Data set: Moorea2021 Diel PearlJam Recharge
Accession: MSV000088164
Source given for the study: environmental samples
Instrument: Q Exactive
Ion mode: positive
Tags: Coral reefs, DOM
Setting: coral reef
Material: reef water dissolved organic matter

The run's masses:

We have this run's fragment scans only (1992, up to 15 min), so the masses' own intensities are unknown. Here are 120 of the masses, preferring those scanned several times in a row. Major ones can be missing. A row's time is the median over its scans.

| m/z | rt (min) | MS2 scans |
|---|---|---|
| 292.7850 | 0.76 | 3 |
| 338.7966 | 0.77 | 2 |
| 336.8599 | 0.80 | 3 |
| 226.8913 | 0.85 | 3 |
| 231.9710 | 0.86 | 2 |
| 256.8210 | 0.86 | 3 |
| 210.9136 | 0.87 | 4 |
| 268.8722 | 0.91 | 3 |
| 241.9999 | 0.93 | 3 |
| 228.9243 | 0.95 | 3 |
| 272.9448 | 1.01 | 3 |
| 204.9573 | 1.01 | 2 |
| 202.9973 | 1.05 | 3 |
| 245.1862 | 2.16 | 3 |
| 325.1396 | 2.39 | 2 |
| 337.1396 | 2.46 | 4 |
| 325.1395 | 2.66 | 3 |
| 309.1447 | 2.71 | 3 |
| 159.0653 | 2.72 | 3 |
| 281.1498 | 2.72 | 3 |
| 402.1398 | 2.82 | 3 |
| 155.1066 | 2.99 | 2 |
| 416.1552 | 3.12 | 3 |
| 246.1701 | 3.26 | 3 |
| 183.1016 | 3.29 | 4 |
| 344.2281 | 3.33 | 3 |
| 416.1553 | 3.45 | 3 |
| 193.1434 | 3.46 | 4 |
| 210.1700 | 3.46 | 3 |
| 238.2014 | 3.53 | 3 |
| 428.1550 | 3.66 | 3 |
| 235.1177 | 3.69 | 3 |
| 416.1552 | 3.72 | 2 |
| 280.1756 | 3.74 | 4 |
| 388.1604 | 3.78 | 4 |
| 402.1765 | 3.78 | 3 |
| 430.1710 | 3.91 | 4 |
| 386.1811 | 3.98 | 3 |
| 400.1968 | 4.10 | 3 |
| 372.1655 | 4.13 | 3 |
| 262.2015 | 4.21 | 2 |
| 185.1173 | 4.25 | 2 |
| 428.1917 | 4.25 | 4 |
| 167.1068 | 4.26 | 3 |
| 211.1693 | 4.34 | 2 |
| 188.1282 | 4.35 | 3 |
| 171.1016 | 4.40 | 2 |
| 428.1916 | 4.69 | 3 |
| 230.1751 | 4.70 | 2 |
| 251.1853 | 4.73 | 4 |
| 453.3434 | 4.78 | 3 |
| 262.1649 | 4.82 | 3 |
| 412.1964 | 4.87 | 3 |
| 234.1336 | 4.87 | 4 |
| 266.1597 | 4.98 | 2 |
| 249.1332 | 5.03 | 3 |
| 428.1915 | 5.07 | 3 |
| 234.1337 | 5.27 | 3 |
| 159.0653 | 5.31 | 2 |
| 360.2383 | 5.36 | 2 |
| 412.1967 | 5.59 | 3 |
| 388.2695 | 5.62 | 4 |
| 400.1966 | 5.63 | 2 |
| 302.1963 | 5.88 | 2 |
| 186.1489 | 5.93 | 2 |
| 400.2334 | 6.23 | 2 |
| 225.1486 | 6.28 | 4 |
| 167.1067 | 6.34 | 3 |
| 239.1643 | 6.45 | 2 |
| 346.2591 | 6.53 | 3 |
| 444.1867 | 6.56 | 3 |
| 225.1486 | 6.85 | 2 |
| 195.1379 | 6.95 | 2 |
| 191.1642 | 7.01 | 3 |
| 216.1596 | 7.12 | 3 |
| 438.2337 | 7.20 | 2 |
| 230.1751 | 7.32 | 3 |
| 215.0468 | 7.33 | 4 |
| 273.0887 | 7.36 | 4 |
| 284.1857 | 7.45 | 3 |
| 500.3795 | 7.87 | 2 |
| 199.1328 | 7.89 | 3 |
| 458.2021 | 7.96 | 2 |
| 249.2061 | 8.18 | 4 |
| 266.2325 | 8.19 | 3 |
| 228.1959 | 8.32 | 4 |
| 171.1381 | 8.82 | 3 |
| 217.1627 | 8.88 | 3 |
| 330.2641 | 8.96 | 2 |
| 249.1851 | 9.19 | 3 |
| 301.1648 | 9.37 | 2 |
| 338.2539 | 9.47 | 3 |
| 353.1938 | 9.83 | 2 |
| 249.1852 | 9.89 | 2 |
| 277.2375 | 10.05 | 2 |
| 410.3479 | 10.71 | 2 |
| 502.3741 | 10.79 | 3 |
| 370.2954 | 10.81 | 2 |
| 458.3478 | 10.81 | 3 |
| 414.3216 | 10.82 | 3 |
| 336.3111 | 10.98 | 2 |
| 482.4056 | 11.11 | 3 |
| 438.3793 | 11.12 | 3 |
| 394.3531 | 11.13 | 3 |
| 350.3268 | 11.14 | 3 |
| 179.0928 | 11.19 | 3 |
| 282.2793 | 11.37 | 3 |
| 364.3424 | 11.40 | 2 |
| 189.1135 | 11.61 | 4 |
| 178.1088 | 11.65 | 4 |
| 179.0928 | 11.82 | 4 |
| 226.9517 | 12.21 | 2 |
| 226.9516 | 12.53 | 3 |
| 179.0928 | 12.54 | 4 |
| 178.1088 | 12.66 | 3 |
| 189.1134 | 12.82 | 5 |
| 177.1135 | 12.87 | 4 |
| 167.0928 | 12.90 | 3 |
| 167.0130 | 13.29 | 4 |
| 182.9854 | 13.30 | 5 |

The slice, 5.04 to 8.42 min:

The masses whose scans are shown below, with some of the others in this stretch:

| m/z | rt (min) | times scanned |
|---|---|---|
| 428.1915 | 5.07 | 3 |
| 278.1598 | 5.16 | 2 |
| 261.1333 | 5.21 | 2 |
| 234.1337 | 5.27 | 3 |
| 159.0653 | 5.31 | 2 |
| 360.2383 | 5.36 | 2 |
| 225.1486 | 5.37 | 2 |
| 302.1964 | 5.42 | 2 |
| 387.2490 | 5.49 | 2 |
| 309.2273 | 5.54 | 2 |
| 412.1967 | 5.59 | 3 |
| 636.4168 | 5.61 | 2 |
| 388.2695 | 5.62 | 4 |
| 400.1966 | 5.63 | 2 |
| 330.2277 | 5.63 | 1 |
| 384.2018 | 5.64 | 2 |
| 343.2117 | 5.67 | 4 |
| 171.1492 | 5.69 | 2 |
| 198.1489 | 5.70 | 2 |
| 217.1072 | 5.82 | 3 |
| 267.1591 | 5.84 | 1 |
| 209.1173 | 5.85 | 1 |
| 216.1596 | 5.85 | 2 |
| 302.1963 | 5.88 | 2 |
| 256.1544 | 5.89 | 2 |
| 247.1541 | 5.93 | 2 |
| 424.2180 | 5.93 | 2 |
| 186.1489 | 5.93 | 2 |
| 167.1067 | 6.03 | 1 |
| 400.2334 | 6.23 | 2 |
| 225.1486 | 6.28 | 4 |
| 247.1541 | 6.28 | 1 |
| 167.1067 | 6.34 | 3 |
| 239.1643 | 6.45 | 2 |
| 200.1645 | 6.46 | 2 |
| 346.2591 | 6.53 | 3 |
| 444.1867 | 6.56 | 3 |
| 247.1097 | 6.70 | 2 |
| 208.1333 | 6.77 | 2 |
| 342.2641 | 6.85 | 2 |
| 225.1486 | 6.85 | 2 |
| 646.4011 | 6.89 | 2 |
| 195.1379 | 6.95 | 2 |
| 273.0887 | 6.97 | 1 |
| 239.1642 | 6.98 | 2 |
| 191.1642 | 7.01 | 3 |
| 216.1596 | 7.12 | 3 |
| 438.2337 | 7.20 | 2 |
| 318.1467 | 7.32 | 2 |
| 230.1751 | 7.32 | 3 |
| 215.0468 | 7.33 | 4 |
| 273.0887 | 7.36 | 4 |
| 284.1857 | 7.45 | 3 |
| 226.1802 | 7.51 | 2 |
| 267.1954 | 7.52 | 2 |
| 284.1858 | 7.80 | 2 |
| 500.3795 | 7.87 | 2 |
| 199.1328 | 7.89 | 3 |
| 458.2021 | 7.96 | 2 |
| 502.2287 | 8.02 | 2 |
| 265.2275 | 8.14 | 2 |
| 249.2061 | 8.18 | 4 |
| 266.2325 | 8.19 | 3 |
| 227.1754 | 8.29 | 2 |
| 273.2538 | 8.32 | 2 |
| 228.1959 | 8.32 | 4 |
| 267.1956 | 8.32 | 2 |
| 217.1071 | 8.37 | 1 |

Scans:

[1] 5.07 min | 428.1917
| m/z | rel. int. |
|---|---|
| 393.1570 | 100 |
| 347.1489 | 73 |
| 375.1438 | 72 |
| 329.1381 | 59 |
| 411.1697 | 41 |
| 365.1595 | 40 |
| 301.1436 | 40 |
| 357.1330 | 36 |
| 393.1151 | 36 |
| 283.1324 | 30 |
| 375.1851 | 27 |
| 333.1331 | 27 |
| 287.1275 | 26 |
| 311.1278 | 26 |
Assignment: C20H30NO9+; most likely C20H26O9 as [M+NH4]+. No structure assigned.
Peak assignments: 283.1324 C18H19O3+; 287.1275 C17H19O4+; 301.1436 C18H21O4+; 311.1278 C19H19O4+; 329.1381 C19H21O5+; 333.1331 C18H21O6+; 347.1489 C19H23O6+; 357.1330 C20H21O6+; 365.1595 C19H25O7+ (CH5NO2 lost); 375.1438 C20H23O7+ (2 H2O + NH3 lost)

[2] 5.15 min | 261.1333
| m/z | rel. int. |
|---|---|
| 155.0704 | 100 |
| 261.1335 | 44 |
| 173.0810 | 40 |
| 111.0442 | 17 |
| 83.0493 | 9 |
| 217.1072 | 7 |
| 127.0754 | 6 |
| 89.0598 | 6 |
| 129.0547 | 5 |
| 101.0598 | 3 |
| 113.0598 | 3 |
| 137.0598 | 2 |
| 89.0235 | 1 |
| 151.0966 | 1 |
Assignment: Probably not a sample metabolite as such: magnesium adduct ion, MgC12H19N3O2+.

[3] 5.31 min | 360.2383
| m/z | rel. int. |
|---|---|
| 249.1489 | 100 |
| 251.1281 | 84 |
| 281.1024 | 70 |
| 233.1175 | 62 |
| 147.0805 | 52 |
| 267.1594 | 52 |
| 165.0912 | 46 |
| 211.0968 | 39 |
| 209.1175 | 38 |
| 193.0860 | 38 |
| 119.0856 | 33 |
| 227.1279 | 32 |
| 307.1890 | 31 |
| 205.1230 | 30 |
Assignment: C18H34NO6+; most likely C18H30O6 as [M+NH4]+. No structure assigned.
Peak assignments: 119.0856 C9H11+; 147.0805 C10H11O+; 165.0912 C10H13O2+; 193.0860 C11H13O3+; 227.1279 C12H19O4+; 249.1489 C15H21O3+; 267.1594 C15H23O4+

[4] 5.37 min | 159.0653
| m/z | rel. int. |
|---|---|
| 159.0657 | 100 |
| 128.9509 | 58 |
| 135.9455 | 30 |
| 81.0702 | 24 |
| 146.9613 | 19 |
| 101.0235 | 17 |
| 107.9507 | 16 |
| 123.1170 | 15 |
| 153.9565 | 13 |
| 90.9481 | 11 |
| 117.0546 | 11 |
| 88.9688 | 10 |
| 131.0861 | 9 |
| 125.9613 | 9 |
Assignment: C7H11O4+; most likely C7H10O4 as [M+H]+. No structure assigned.

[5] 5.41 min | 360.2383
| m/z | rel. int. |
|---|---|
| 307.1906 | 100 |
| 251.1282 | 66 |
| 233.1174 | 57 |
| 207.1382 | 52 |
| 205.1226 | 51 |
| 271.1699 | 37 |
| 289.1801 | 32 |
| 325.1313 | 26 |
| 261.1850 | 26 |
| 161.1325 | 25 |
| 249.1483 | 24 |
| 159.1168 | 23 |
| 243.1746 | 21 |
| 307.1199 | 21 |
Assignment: C18H34NO6+; most likely C18H30O6 as [M+NH4]+. No structure assigned.
Peak assignments: 159.1168 C12H15+; 161.1325 C12H17+; 243.1746 C17H23O+; 249.1483 C15H21O3+; 261.1850 C17H25O2+; 271.1699 C18H23O2+; 289.1801 C18H25O3+; 307.1906 C18H27O4+ (2 H2O + NH3 lost)

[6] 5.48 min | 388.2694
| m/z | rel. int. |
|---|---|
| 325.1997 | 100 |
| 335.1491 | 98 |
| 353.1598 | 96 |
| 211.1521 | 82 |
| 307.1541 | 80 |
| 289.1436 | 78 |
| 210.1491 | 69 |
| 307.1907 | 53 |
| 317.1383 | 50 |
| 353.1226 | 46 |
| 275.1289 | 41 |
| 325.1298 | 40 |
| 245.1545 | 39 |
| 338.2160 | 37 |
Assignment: Best ion formula, uncertain: C20H38NO6+. Some main peaks are unassigned, so the spectrum may be mixed.

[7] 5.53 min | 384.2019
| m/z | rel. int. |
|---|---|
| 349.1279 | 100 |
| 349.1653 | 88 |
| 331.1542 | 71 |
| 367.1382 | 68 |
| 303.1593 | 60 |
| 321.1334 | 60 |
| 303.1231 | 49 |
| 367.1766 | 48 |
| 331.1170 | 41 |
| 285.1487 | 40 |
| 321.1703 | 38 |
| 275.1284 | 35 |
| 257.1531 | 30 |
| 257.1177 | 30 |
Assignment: C19H30NO7+; most likely C19H26O7 as [M+NH4]+. No structure assigned.
Peak assignments: 257.1177 C16H17O3+; 257.1531 C17H21O2+; 275.1284 C16H19O4+; 285.1487 C18H21O3+; 303.1231 C17H19O5+; 303.1593 C18H23O4+; 321.1334 C17H21O6+; 321.1703 C18H25O5+ (CH5NO2 lost); 331.1542 C19H23O5+ (2 H2O + NH3 lost); 349.1653 C19H25O6+ (H2O + NH3 lost); 367.1766 C19H27O7+ (NH3 lost)

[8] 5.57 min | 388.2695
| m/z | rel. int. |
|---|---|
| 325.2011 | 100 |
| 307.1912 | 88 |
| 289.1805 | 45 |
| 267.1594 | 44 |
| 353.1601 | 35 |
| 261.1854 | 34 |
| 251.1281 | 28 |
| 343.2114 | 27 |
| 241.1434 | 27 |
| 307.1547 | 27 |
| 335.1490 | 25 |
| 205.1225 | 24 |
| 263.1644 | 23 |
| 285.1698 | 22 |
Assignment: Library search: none. Candidate ion formulas, none certain: C20H38NO6+, score 0.28. Precursor loses C2H7N to 343.2114.

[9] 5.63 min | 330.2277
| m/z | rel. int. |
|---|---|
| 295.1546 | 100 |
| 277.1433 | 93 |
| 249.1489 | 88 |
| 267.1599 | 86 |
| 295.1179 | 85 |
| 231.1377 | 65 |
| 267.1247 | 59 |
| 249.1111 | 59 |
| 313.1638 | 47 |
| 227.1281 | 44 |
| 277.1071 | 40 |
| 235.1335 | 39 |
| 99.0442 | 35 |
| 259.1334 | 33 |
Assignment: C17H32NO5+; most likely C17H28O5 as [M+NH4]+. No structure assigned.

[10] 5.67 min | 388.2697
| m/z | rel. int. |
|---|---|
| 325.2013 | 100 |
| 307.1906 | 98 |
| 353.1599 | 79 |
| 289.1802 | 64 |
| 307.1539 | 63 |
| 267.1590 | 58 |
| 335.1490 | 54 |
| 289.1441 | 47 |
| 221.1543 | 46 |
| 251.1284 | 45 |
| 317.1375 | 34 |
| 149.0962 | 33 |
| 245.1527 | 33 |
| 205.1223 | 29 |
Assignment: Best ion formula, uncertain: C20H38NO6+. This scan alone may not settle the call. Some main peaks are unassigned, so the spectrum may be mixed.

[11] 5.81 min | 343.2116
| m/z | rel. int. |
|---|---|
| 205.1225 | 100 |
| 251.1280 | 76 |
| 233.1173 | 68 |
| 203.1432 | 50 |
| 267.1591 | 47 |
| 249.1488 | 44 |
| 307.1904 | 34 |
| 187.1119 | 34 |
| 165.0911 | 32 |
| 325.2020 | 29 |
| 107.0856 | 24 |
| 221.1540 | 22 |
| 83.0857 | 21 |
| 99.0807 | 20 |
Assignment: Best ion formula, uncertain: C18H31O6+.
Peak assignments: 83.0857 C6H11+; 99.0807 C6H11O+; 107.0856 C8H11+; 165.0911 C10H13O2+; 187.1119 C13H15O+; 221.1540 C14H21O2+; 249.1488 C15H21O3+; 267.1591 C15H23O4+ (C3H8O2 lost); 307.1904 C18H27O4+ (2 H2O lost); 325.2020 C18H29O5+ (H2O lost)

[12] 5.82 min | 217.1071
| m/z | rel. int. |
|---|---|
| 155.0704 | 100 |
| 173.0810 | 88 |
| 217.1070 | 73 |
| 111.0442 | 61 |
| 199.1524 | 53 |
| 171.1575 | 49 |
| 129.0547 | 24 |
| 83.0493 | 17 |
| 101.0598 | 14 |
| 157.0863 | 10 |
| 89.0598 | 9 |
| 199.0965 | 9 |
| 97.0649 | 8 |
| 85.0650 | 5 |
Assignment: Tentatively Lactone G (AA-DEG), O=C1CCCCC(=O)OCCOCCO1 or a related isomer (C10H16O5, [M+H]+).
Peak assignments: 83.0493 C5H7O+; 85.0650 C5H9O+; 89.0598 C4H9O2+; 97.0649 C6H9O+; 101.0598 C5H9O2+; 111.0442 C6H7O2+; 129.0547 C6H9O3+ (C4H8O2 lost); 155.0704 C8H11O3+ (C2H6O2 lost); 157.0863 C8H13O3+ (C2H4O2 lost); 173.0810 C8H13O4+ (C2H4O lost); 199.0965 C10H15O4+ (H2O lost); 217.1070 C10H17O5+ precursor
Candidates for C10H16O5 [M+H]+, with the chance of each: 0.41 Lactone G (AA-DEG), O=C1CCCCC(=O)OCCOCCO1; 0.59 none of these

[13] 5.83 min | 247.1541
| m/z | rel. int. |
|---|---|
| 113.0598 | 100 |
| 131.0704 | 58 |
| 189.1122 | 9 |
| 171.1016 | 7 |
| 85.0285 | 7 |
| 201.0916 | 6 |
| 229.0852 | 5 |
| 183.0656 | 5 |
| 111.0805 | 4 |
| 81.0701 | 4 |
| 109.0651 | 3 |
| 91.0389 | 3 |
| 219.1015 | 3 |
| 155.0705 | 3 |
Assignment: C12H23O5+; most likely C12H22O5 as [M+H]+. No structure assigned.
Peak assignments: 85.0285 C4H5O2+; 113.0598 C6H9O2+; 131.0704 C6H11O3+; 171.1016 C9H15O3+ (C3H8O2 lost); 189.1122 C9H17O4+ (C3H6O lost)

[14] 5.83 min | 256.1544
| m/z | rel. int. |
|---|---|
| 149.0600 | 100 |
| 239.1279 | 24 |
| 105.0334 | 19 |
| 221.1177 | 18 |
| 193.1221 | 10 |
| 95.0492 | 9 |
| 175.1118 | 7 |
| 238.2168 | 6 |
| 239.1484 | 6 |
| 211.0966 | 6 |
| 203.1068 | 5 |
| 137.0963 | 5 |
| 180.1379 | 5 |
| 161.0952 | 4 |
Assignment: C13H22NO4+; most likely C13H18O4 as [M+NH4]+. No structure assigned. Some main peaks are unassigned, so the spectrum may be mixed.

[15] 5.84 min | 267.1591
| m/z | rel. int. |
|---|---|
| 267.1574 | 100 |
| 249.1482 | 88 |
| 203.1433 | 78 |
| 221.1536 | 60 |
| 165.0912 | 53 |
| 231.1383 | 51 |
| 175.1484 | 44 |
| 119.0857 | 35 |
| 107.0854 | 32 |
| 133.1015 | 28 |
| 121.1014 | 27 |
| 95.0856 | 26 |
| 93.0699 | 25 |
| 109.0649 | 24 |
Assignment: [M+H]+ of C15H22O4; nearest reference CC(C(=O)O)=C1CCC2(C)CCC(O)C(C)C2C1=O, or a close isomer.
Peak assignments: 93.0699 C7H9+; 95.0856 C7H11+; 107.0854 C8H11+; 109.0649 C7H9O+; 119.0857 C9H11+; 121.1014 C9H13+; 133.1015 C10H13+; 175.1484 C13H19+ (C2H4O4 lost); 203.1433 C14H19O+ (CH2O2 + H2O lost); 221.1536 C14H21O2+ (CH2O2 lost); 231.1383 C15H19O2+ (2 H2O lost); 249.1482 C15H21O3+ (H2O lost); 267.1574 C15H23O4+ precursor

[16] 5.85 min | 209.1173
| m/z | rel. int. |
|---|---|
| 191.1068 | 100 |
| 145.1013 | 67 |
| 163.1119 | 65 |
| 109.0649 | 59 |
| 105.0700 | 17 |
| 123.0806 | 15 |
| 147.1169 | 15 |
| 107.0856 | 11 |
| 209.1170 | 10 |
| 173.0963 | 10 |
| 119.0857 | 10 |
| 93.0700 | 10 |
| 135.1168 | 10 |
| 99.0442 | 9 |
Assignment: Composition C12H17O3+; not identified further.
Peak assignments: 93.0700 C7H9+; 99.0442 C5H7O2+; 105.0700 C8H9+; 107.0856 C8H11+; 109.0649 C7H9O+; 119.0857 C9H11+ (C3H6O3 lost); 123.0806 C8H11O+ (C4H6O2 lost); 135.1168 C10H15+ (C2H2O3 lost); 145.1013 C11H13+ (CH2O2 + H2O lost); 147.1169 C11H15+ (CH2O3 lost); 163.1119 C11H15O+ (CH2O2 lost); 173.0963 C12H13O+ (2 H2O lost); 191.1068 C12H15O2+ (H2O lost); 209.1170 C12H17O3+ precursor

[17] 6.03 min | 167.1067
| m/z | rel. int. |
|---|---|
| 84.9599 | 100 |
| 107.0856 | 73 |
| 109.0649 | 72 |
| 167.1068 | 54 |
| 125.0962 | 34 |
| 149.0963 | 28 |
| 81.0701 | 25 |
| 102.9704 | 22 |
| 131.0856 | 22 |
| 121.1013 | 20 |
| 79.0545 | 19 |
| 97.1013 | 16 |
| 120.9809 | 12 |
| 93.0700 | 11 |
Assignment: C10H15O2+; most likely C10H14O2 as [M+H]+. No structure assigned.
Peak assignments: 79.0545 C6H7+ (C4H8O2 lost); 81.0701 C6H9+ (C4H6O2 lost); 93.0700 C7H9+ (C3H6O2 lost); 97.1013 C7H13+ (C3H2O2 lost); 107.0856 C8H11+ (C2H4O2 lost); 109.0649 C7H9O+ (C3H6O lost); 121.1013 C9H13+ (CH2O2 lost); 125.0962 C8H13O+ (C2H2O lost); 131.0856 C10H11+ (2 H2O lost); 149.0963 C10H13O+ (H2O lost); 167.1068 C10H15O2+ precursor

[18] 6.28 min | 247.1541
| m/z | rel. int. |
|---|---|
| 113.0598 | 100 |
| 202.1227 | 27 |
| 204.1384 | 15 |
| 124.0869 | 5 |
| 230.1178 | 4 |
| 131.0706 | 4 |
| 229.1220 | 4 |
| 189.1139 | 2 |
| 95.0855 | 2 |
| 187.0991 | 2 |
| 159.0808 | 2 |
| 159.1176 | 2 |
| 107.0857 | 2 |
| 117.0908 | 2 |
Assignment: Best ion formula, uncertain: C12H23O5+.
Peak assignments: 113.0598 C6H9O2+

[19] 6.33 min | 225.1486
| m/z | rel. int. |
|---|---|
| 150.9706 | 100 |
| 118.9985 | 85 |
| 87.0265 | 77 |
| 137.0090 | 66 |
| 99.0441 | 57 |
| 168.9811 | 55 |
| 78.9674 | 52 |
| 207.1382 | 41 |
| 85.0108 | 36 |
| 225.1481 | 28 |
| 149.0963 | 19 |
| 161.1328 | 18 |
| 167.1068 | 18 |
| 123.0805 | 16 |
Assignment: C13H21O3+; most likely C13H20O3 as [M+H]+. No structure assigned. Some main peaks are unassigned, so the spectrum may be mixed.

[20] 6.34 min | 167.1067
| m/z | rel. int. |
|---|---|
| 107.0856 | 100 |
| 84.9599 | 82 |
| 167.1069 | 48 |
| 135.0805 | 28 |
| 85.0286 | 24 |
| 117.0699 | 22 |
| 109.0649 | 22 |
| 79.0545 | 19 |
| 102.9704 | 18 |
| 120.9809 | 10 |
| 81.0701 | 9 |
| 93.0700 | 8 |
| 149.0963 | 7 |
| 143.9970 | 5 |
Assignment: C10H15O2+; most likely C10H14O2 as [M+H]+. No structure assigned.
Peak assignments: 79.0545 C6H7+ (C4H8O2 lost); 81.0701 C6H9+ (C4H6O2 lost); 85.0286 C4H5O2+ (C6H10 lost); 93.0700 C7H9+ (C3H6O2 lost); 107.0856 C8H11+ (C2H4O2 lost); 109.0649 C7H9O+ (C3H6O lost); 117.0699 C9H9+; 135.0805 C9H11O+ (CH4O lost); 149.0963 C10H13O+ (H2O lost); 167.1069 C10H15O2+ precursor
Candidates for C10H14O2 [M+H]+, with the chance of each: 0.07 methyl 3-cyclohexylprop-2-ynoate, COC(=O)C#CC1CCCCC1; 0.06 3-methoxy-3a,4,5,6,7,7a-hexahydroinden-1-one, COC1=CC(=O)C2CCCCC12; 0.87 none of these

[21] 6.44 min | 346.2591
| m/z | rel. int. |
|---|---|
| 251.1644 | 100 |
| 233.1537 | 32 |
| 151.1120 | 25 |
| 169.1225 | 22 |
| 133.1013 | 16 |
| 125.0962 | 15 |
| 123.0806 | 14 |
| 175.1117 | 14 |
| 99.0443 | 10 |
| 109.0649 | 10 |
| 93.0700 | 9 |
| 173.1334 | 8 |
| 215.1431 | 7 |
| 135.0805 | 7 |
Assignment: C18H36NO5+; most likely C18H32O5 as [M+NH4]+. No structure assigned.
Peak assignments: 93.0700 C7H9+; 99.0443 C5H7O2+; 109.0649 C7H9O+; 123.0806 C8H11O+; 125.0962 C8H13O+; 133.1013 C10H13+; 135.0805 C9H11O+; 151.1120 C10H15O+; 169.1225 C10H17O2+; 173.1334 C13H17+; 175.1117 C12H15O+; 215.1431 C15H19O+; 233.1537 C15H21O2+; 251.1644 C15H23O3+

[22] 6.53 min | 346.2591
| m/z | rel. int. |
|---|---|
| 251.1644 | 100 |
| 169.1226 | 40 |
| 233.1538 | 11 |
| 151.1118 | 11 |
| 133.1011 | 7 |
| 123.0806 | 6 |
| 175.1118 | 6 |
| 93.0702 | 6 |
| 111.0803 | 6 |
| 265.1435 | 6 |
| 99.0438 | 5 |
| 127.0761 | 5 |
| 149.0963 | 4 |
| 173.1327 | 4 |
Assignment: C18H36NO5+; most likely C18H32O5 as [M+NH4]+. No structure assigned.
Peak assignments: 93.0702 C7H9+; 99.0438 C5H7O2+; 111.0803 C7H11O+; 123.0806 C8H11O+; 127.0761 C7H11O2+; 133.1011 C10H13+; 149.0963 C10H13O+; 151.1118 C10H15O+; 169.1226 C10H17O2+; 173.1327 C13H17+; 175.1118 C12H15O+; 233.1538 C15H21O2+; 251.1644 C15H23O3+

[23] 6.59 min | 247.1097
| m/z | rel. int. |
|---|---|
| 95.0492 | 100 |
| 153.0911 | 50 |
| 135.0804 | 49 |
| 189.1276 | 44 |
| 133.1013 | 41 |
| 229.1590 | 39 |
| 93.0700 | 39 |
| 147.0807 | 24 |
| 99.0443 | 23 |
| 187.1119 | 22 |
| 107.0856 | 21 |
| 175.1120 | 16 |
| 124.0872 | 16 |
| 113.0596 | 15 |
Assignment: C13H15N2O3+; most likely C13H14N2O3 as [M+H]+. No structure assigned.
Peak assignments: 93.0700 C7H9+; 95.0492 C6H7O+; 99.0443 C5H7O2+; 107.0856 C8H11+; 113.0596 C6H9O2+; 133.1013 C10H13+; 135.0804 C9H11O+; 147.0807 C10H11O+; 153.0911 C9H13O2+ (C4H2N2O lost); 175.1120 C12H15O+ (CN2O2 lost)

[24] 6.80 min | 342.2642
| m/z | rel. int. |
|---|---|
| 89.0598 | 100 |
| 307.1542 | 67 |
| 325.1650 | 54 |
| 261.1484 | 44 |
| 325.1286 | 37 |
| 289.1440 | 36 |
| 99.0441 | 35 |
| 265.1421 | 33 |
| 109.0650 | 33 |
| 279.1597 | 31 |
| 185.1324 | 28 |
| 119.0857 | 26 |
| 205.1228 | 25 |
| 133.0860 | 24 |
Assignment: Best ion formula, uncertain: C19H36NO4+. The call may need more than this one scan.
Peak assignments: 99.0441 C5H7O2+; 109.0650 C7H9O+; 119.0857 C9H11+; 185.1324 C14H17+

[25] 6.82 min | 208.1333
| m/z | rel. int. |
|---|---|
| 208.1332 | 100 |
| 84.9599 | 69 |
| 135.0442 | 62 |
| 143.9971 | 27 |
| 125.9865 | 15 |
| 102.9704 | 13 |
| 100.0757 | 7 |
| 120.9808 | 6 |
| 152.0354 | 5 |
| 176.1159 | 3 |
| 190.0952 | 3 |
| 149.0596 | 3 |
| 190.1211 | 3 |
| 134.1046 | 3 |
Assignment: Composition C12H18NO2+; not identified further. This scan alone may not settle the call.

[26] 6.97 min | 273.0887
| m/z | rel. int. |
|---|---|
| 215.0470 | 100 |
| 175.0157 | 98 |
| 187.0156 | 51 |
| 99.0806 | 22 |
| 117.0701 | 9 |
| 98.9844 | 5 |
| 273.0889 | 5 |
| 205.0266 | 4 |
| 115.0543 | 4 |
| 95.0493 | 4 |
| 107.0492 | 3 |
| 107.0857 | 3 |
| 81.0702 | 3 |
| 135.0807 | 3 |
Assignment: Best ion formula, uncertain: C12H18O5P+.
Peak assignments: 98.9844 H4O4P+; 99.0806 C6H11O+; 117.0701 C9H9+; 175.0157 C6H8O4P+ (C6H10O lost); 187.0156 C7H8O4P+ (C5H10O lost); 205.0266 C7H10O5P+ (C5H8 lost); 215.0470 C9H12O4P+ (C3H6O lost); 273.0889 C12H18O5P+ precursor

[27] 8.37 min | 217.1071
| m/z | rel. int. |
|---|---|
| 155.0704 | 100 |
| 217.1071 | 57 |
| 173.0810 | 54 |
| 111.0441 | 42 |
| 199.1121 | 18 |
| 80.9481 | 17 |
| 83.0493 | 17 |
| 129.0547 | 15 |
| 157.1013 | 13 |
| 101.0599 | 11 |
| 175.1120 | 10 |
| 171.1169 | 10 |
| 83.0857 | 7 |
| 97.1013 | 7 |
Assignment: Tentatively Lactone G (AA-DEG), O=C1CCCCC(=O)OCCOCCO1 or a related isomer (C10H16O5, [M+H]+).
Peak assignments: 83.0493 C5H7O+; 83.0857 C6H11+; 97.1013 C7H13+; 101.0599 C5H9O2+; 111.0441 C6H7O2+; 129.0547 C6H9O3+ (C4H8O2 lost); 155.0704 C8H11O3+ (C2H6O2 lost); 173.0810 C8H13O4+ (C2H4O lost); 217.1071 C10H17O5+ precursor
Candidates for C10H16O5 [M+H]+, with the chance of each: 0.41 Lactone G (AA-DEG), O=C1CCCCC(=O)OCCOCCO1; 0.59 none of these

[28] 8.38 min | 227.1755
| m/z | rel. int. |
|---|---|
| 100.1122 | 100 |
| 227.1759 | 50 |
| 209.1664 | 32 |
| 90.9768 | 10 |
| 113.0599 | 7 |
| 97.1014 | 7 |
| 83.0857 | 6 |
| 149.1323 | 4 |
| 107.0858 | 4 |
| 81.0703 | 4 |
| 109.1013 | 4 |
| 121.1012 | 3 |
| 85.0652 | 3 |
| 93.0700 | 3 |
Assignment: [M+H]+ of C12H22N2O2; best candidate, uncertain: 1,8-diazacyclotetradecane-2,7-dione, O=C1CCCCC(=O)NCCCCCCN1.
Peak assignments: 83.0857 C6H11+; 97.1014 C7H13+; 100.1122 C6H14N+; 113.0599 C6H9O2+; 149.1323 C11H17+ (CH6N2O2 lost); 227.1759 C12H23N2O2+ precursor
Candidates for C12H22N2O2 [M+H]+, with the chance of each: 0.61 1,8-diazacyclotetradecane-2,7-dione, O=C1CCCCC(=O)NCCCCCCN1; 0.39 none of these

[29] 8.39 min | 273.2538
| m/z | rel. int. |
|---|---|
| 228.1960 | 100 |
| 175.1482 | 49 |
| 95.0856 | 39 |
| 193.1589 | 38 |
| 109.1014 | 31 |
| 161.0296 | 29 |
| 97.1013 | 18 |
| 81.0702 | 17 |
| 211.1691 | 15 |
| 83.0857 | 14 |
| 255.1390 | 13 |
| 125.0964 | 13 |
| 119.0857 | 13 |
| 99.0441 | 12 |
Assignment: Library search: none. Candidate ion formulas, none certain: C15H33N2O2+, score 0.19. Precursor loses C2H7N to 228.1960. By mass alone: 109.1014 C8H13+, 97.1013 C7H13+, 95.0856 C7H11+, 83.0857 C6H11+, 81.0702 C6H9+.

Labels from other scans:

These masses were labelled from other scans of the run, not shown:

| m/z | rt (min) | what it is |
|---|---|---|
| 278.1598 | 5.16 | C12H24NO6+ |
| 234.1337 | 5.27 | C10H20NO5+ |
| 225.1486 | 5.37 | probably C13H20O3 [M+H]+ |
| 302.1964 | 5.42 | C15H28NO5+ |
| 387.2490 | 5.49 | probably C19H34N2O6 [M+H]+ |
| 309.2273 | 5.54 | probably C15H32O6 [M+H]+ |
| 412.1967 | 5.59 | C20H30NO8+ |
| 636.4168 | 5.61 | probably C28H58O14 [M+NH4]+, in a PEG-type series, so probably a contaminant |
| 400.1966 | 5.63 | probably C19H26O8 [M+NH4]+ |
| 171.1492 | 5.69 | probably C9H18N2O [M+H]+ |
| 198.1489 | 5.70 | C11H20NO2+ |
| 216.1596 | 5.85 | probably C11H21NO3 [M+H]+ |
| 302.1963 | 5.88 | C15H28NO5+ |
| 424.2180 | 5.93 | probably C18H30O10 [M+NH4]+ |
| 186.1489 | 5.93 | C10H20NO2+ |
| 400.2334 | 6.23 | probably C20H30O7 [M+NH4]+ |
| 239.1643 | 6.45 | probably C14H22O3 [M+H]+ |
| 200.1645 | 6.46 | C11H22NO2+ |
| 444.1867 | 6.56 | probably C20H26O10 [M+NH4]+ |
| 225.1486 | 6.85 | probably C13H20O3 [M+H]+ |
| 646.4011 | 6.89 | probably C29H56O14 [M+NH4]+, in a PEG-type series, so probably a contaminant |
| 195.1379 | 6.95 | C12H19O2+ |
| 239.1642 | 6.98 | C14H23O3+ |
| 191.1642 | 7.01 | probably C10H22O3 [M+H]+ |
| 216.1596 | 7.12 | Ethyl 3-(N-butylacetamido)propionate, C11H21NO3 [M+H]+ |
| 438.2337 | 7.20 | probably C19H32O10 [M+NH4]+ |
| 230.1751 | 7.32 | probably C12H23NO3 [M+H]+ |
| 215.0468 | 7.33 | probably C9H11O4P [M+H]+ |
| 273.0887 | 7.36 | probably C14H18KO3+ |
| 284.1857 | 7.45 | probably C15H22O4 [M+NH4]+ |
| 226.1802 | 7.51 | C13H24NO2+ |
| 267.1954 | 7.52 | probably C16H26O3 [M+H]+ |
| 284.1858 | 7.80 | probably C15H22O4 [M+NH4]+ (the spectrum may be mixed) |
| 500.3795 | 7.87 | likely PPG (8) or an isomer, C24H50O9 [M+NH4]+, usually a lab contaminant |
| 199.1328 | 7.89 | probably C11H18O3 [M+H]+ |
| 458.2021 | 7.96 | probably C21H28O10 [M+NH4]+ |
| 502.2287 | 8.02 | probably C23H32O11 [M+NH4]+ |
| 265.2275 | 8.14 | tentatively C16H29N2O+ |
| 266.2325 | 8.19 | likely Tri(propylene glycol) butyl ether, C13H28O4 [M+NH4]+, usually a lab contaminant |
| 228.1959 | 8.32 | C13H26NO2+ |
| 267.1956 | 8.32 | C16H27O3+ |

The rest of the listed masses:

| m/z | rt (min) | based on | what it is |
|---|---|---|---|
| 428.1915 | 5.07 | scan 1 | probably C20H26O9 [M+NH4]+ |
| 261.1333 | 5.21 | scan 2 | probably a magnesium adduct ion |
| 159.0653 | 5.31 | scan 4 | probably C7H10O4 [M+H]+ |
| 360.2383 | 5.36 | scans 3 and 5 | probably C18H30O6 [M+NH4]+ |
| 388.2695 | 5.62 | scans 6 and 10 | tentatively C20H38NO6+ (the spectrum may be mixed) |
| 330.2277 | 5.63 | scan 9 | probably C17H28O5 [M+NH4]+ |
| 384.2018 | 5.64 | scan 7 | probably C19H26O7 [M+NH4]+ |
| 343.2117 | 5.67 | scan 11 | tentatively C18H31O6+ |
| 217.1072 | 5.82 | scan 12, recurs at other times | tentatively Lactone G (AA-DEG) or an isomer, C10H16O5 [M+H]+, usually a lab contaminant (perhaps background, or a peak's tail) |
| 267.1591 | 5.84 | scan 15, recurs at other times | tentatively CC(C(=O)O)=C1CCC2(C)CCC(O)C(C)C2C1=O or an isomer, C15H22O4 [M+H]+ (perhaps background, or a peak's tail) |
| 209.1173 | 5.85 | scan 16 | C12H17O3+ |
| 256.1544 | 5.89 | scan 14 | probably C13H18O4 [M+NH4]+ (the spectrum may be mixed) |
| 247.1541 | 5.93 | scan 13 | probably C12H22O5 [M+H]+ |
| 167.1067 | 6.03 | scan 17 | probably C10H14O2 [M+H]+ |
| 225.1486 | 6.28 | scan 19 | probably C13H20O3 [M+H]+ (the spectrum may be mixed) |
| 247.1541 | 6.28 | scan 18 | tentatively C12H23O5+ |
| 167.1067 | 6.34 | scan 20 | probably C10H14O2 [M+H]+ |
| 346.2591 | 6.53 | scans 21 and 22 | probably C18H32O5 [M+NH4]+ |
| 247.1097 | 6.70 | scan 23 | probably C13H14N2O3 [M+H]+ |
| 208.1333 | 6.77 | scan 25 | probably C12H18NO2+ |
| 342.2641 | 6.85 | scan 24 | tentatively C19H36NO4+ |
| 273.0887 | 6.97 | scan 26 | tentatively C12H18O5P+ |
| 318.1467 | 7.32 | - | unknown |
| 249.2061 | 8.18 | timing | probably [M+H]+ of the molecule that gives 266.2325 (likely Tri(propylene glycol) butyl ether), usually a lab contaminant |
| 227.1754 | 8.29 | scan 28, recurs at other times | tentatively 1,8-diazacyclotetradecane-2,7-dione, C12H22N2O2 [M+H]+, usually a lab contaminant (perhaps background, or a peak's tail) |
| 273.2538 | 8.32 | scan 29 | unknown |
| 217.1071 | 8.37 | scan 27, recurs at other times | tentatively Lactone G (AA-DEG) or an isomer, C10H16O5 [M+H]+, usually a lab contaminant (perhaps background, or a peak's tail) |

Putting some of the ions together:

- At 8.19 min, 2 masses probably come from one molecule, likely Tri(propylene glycol) butyl ether (C13H28O4), usually a lab contaminant: 266.2325 [M+NH4]+ and 249.2061 [M+H]+.